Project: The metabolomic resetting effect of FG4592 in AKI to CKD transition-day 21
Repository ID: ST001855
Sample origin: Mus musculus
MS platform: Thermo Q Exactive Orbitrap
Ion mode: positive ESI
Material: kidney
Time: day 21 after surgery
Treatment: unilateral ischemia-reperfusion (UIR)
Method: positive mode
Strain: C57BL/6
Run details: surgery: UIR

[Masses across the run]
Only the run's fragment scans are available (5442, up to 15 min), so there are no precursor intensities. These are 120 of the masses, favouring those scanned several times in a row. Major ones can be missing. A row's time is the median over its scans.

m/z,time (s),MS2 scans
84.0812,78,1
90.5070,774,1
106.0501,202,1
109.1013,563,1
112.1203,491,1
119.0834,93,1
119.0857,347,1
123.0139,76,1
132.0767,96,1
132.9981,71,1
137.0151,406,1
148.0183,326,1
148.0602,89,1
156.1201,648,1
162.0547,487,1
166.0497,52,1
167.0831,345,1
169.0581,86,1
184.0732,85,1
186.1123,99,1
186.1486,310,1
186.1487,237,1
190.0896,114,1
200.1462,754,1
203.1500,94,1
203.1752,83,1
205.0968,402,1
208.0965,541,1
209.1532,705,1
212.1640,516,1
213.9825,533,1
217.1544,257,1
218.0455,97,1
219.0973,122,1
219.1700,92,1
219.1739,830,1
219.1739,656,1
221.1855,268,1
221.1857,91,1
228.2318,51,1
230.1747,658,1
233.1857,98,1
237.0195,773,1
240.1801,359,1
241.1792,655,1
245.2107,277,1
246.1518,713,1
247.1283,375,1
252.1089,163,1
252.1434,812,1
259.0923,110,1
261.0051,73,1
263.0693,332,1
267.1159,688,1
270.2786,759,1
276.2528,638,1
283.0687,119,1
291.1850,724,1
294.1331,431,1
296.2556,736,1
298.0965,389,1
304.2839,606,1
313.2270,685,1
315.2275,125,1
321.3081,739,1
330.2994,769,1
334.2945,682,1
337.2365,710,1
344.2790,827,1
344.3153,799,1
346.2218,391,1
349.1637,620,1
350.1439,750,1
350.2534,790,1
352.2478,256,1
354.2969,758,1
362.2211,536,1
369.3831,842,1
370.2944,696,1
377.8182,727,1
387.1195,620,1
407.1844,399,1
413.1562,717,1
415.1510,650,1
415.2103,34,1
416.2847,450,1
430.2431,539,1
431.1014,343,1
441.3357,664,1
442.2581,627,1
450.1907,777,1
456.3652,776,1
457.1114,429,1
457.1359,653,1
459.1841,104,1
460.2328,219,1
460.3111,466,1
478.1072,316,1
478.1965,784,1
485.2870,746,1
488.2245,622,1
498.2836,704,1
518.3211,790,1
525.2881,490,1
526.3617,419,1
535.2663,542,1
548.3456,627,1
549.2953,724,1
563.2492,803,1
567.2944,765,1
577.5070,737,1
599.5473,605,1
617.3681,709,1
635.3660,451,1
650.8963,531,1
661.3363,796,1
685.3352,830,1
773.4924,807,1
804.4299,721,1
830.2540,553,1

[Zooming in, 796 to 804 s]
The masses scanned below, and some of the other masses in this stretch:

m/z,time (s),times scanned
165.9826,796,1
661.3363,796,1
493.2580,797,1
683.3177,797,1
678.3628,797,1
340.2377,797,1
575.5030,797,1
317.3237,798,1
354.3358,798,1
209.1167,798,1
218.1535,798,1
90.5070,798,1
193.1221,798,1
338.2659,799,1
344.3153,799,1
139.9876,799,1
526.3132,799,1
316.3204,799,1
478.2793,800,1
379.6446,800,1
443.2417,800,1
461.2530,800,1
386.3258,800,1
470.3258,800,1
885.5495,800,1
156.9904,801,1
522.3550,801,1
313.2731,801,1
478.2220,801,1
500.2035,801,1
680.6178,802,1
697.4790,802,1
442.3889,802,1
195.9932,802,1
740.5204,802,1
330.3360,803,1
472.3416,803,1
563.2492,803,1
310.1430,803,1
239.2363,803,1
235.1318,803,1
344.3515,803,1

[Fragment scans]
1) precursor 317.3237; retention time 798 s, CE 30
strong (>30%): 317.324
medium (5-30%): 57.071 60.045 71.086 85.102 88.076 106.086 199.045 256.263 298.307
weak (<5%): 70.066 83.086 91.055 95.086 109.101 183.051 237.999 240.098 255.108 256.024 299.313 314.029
Ion formula C19H42NO2+; adduct and structure open. The selected precursor is its M+1 isotope peak.

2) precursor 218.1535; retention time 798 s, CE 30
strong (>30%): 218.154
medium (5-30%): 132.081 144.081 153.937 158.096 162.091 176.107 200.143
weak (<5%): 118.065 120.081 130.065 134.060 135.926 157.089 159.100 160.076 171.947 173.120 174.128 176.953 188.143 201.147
Likely formula C14H19NO ([M+H]+, ion C14H20NO+).
Peaks:
  120.081 C8H10N+ (C6H10O lost)
  130.065 C9H8N+ (C5H12O lost)
  132.081 C9H10N+ (C5H10O lost)
  134.060 C8H8NO+ (C6H12 lost)
  144.081 C10H10N+ (C4H10O lost)
  158.096 C11H12N+ (C3H8O lost)
  160.076 C10H10NO+ (C4H10 lost)
  162.091 C10H12NO+ (C4H8 lost)
  173.120 C12H15N+•
  174.128 C12H16N+ (C2H4O lost)
  176.107 C11H14NO+ (C3H6 lost)
  188.143 C13H18N+ (CH2O lost)
  200.143 C14H18N+ (H2O lost)
  218.154 precursor

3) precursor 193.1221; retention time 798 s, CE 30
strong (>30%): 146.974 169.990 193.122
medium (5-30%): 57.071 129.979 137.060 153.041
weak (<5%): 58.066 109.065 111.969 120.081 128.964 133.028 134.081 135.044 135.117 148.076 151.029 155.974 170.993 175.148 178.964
Likely formula C12H16O2 ([M+H]+, ion C12H17O2+). The spectrum may be mixed.

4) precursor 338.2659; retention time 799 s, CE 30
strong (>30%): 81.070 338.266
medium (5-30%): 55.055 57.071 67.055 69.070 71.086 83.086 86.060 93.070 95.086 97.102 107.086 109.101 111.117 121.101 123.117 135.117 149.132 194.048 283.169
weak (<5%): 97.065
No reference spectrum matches. Ranked ion formulas (unconfirmed): C18H37NNaO3+, score 0.17. Fragments with one fitting formula: 135.117 C10H15+, 123.117 C9H15+, 121.101 C9H13+, 111.117 C8H15+, 109.101 C8H13+, 107.086 C8H11+, 97.102 C7H13+, 97.065 C6H9O+, 95.086 C7H11+, 93.070 C7H9+, 86.060 C4H8NO+, 83.086 C6H11+, 81.070 C6H9+, 71.086 C5H11+, 69.070 C5H9+, 67.055 C5H7+.

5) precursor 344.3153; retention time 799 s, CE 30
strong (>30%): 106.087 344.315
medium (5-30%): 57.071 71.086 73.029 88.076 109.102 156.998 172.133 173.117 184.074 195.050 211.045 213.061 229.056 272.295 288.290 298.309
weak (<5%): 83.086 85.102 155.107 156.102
Likely formula C20H41NO3 ([M+H]+, ion C20H42NO3+).
Peaks:
  57.071 C4H9+
  71.086 C5H11+
  73.029 C3H5O2+
  83.086 C6H11+
  85.102 C6H13+
  88.076 C4H10NO+
  106.087 C4H12NO2+
  109.102 C8H13+
  155.107 C9H15O2+
  156.102 C8H14NO2+
  172.133 C9H18NO2+ (C11H24O lost)
  173.117 C9H17O3+ (C11H25N lost)
  272.295 C17H38NO+ (C3H4O2 lost)
  288.290 C17H38NO2+ (C3H4O lost)
  344.315 precursor

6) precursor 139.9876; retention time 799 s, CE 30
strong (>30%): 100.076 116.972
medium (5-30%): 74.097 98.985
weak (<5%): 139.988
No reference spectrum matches. No confident formula.

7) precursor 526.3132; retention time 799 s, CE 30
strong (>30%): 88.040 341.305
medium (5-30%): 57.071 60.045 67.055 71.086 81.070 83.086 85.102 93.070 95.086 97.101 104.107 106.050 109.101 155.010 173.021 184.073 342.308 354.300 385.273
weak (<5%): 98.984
Ion formula C24H49NO9P+; adduct and structure open. Likely class: Glycerophospholipids.
Peaks:
  57.071 C4H9+
  60.045 C2H6NO+
  67.055 C5H7+
  71.086 C5H11+
  81.070 C6H9+
  83.086 C6H11+
  85.102 C6H13+
  88.040 C3H6NO2+
  93.070 C7H9+
  95.086 C7H11+
  97.101 C7H13+
  98.984 H4O4P+
  104.107 C5H14NO+
  106.050 C3H8NO3+
  109.101 C8H13+
  155.010 C3H8O5P+
  173.021 C3H10O6P+
  184.073 C5H15NO4P+
  354.300 C21H40NO3+ (C3H9O6P lost)
  385.273 C18H42O6P+ (C6H7NO3 lost)

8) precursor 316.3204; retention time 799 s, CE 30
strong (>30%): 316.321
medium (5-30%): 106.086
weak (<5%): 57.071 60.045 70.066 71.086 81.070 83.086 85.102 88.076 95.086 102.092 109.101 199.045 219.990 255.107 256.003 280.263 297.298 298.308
Ion formula C19H42NO2+; adduct and structure open.
Peaks:
  57.071 C4H9+
  71.086 C5H11+
  81.070 C6H9+
  83.086 C6H11+
  85.102 C6H13+
  95.086 C7H11+
  109.101 C8H13+
  316.321 precursor

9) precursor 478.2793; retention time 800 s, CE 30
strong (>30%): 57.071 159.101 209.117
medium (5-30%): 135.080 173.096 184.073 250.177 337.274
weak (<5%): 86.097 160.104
Ion formula probably C26H40NO7+.
Peaks:
  57.071 C4H9+
  135.080 C9H11O+
  159.101 C8H15O3+
  173.096 C12H13O+
  209.117 C12H17O3+
  337.274 C21H37O3+ (C5H3NO4 lost)

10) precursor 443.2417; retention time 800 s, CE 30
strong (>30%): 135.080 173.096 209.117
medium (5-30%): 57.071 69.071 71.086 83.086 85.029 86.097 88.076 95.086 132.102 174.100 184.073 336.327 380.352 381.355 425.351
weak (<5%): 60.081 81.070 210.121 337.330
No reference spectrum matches. No confident formula. Fragments with one fitting formula: 135.080 C9H11O+, 132.102 C6H14NO2+, 95.086 C7H11+, 88.076 C4H10NO+, 86.097 C5H12N+, 85.029 C4H5O2+, 83.086 C6H11+, 71.086 C5H11+. Possible markers: 85.029 (the acylcarnitine marker).

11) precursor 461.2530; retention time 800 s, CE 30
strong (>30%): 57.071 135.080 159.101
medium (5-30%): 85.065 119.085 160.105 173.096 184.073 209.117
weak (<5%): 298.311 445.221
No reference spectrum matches. No confident formula. Fragments with one fitting formula: 159.101 C8H15O3+, 135.080 C9H11O+, 119.085 C9H11+, 85.065 C5H9O+.

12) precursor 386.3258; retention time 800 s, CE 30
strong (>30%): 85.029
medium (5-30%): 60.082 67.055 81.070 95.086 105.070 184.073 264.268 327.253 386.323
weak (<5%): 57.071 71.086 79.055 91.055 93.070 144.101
CAR 15:0, C22H43NO4, [M+H]+; acylcarnitine by its class-specific fragments.
Peaks:
  57.071 C4H9+
  60.082 C3H10N+
  67.055 C5H7+
  79.055 C6H7+
  81.070 C6H9+
  85.029 C4H5O2+
  93.070 C7H9+
  95.086 C7H11+
  105.070 C8H9+
  144.101 C7H14NO2+
  264.268 C18H34N+ (C4H10O4 lost)
  327.253 C19H35O4+ (C3H9N lost)
  386.323 precursor

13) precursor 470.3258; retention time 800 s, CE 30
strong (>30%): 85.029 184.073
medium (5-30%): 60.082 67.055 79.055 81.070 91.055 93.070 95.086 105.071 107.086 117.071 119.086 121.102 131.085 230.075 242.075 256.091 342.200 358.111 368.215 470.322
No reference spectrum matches. Ranked ion formulas (unconfirmed): C29H44NO4+, score 0.86. Assuming C29H44NO4+: assigned product ions: 131.085 C10H11+, 121.102 C9H13+, 119.086 C9H11+, 117.071 C9H9+, 107.086 C8H11+, 105.071 C8H9+, 95.086 C7H11+, 93.070 C7H9+, 91.055 C7H7+, 85.029 C4H5O2+, 81.070 C6H9+, 79.055 C6H7+, 67.055 C5H7+, 60.082 C3H10N+.

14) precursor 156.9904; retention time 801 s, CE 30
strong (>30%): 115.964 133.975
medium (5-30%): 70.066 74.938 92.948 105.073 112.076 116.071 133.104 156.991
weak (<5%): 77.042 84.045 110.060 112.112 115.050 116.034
Reads as inorganic or metal-containing ion.

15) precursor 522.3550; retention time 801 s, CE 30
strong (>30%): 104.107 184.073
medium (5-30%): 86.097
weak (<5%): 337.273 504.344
Fragments are those of a lysophosphatidylcholine. Mass fits LPC 18:1, C26H52NO7P, as [M+H]+.
Peaks:
  86.097 C5H12N+
  104.107 C5H14NO+
  184.073 C5H15NO4P+

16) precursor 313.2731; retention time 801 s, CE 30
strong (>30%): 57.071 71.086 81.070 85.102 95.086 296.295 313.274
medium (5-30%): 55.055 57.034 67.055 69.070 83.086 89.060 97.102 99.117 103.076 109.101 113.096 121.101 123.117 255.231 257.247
Probably MG 16:0, C19H38O4, as [M+H-H2O]+.
Peaks:
  55.055 C4H7+
  57.034 C3H5O+
  57.071 C4H9+
  67.055 C5H7+
  69.070 C5H9+
  71.086 C5H11+
  81.070 C6H9+
  83.086 C6H11+
  85.102 C6H13+
  95.086 C7H11+
  97.102 C7H13+
  99.117 C7H15+
  103.076 C5H11O2+
  109.101 C8H13+
  113.096 C7H13O+
  121.101 C9H13+
  123.117 C9H15+ (C10H22O3 lost)
  313.274 precursor

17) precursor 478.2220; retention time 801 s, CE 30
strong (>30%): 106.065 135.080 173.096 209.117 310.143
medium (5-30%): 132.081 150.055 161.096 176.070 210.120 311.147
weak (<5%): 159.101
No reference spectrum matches. No confident formula. Fragments with one fitting formula: 150.055 C8H8NO2+, 135.080 C9H11O+, 132.081 C9H10N+, 106.065 C7H8N+.

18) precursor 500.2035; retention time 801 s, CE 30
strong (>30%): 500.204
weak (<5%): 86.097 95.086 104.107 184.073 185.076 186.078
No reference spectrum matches. No confident formula. Fragments with one fitting formula: 104.107 C5H14NO+, 95.086 C7H11+, 86.097 C5H12N+. Possible markers: 104.107 (choline).

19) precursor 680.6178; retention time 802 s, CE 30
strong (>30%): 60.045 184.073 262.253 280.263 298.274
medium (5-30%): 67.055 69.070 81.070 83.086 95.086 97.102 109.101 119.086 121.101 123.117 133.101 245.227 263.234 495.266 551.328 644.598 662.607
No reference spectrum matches. No confident formula. Precursor loses 2 H2O to 644.598. Fragments with one fitting formula: 133.101 C10H13+, 123.117 C9H15+, 121.101 C9H13+, 119.086 C9H11+, 109.101 C8H13+, 97.102 C7H13+, 95.086 C7H11+, 83.086 C6H11+, 81.070 C6H9+, 69.070 C5H9+.

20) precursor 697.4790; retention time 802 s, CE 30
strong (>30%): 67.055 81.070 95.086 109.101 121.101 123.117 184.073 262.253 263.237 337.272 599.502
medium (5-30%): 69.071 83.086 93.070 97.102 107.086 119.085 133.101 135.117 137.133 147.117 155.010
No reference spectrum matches. No confident formula. Fragments with one fitting formula: 147.117 C11H15+, 137.133 C10H17+, 135.117 C10H15+, 133.101 C10H13+, 123.117 C9H15+, 121.101 C9H13+, 119.085 C9H11+, 109.101 C8H13+, 107.086 C8H11+, 97.102 C7H13+, 95.086 C7H11+, 93.070 C7H9+, 83.086 C6H11+, 81.070 C6H9+, 69.071 C5H9+, 67.055 C5H7+.

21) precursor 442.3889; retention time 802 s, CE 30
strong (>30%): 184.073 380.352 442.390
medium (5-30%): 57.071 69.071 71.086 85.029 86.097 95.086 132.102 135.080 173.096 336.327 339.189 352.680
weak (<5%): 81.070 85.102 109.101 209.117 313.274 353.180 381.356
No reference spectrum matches. No confident formula. Fragments with one fitting formula: 135.080 C9H11O+, 132.102 C6H14NO2+, 109.101 C8H13+, 95.086 C7H11+, 86.097 C5H12N+, 85.029 C4H5O2+, 81.070 C6H9+, 71.086 C5H11+.

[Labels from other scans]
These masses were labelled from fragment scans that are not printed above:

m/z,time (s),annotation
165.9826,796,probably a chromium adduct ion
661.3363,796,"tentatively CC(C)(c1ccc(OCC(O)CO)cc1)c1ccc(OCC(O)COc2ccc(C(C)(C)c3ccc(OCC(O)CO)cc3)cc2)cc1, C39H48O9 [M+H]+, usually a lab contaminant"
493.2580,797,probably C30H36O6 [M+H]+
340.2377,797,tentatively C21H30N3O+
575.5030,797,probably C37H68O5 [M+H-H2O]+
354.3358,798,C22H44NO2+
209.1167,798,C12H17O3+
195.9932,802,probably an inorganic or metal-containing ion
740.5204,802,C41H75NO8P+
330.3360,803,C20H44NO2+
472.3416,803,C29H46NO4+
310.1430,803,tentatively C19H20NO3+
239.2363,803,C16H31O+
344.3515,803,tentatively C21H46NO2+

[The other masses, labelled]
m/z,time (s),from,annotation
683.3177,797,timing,"probably [M+Na]+ of the molecule that gives 661.3363 (C39H48O9), usually a lab contaminant"
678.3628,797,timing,"probably [M+NH4]+ of the molecule that gives 661.3363 (C39H48O9), usually a lab contaminant"
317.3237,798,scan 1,perhaps an isotope peak of C19H42NO2+
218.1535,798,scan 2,probably C14H19NO [M+H]+
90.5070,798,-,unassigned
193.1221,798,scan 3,probably C12H16O2 [M+H]+ (the spectrum may be mixed)
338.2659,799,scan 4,unassigned
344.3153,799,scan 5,probably C20H41NO3 [M+H]+
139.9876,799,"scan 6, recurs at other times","unassigned (perhaps background, or a peak's tail)"
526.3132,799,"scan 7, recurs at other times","C24H49NO9P+ (perhaps background, or a peak's tail)"
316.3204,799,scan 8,C19H42NO2+
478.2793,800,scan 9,tentatively C26H40NO7+
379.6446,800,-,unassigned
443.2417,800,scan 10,unassigned
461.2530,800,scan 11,unassigned
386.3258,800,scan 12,"CAR 15:0, C22H43NO4 [M+H]+"
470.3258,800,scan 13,unassigned
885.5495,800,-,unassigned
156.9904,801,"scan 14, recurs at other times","probably an inorganic or metal-containing ion (perhaps background, or a peak's tail)"
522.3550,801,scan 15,"LPC 18:1, C26H52NO7P [M+H]+"
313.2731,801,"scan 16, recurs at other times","likely MG 16:0, C19H38O4 [M+H-H2O]+ (perhaps background, or a peak's tail)"
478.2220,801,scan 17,unassigned
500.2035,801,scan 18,unassigned
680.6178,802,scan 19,unassigned
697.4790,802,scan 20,unassigned
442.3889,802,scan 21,unassigned
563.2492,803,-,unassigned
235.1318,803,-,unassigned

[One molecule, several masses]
- At 796 s, 3 masses probably come from one molecule, tentatively CC(C)(c1ccc(OCC(O)CO)cc1)c1ccc(OCC(O)COc2ccc(C(C)(C)c3ccc(OCC(O)CO)cc3)cc2)cc1 (C39H48O9), usually a lab contaminant: 661.3363 [M+H]+, 683.3177 [M+Na]+ and 678.3628 [M+NH4]+.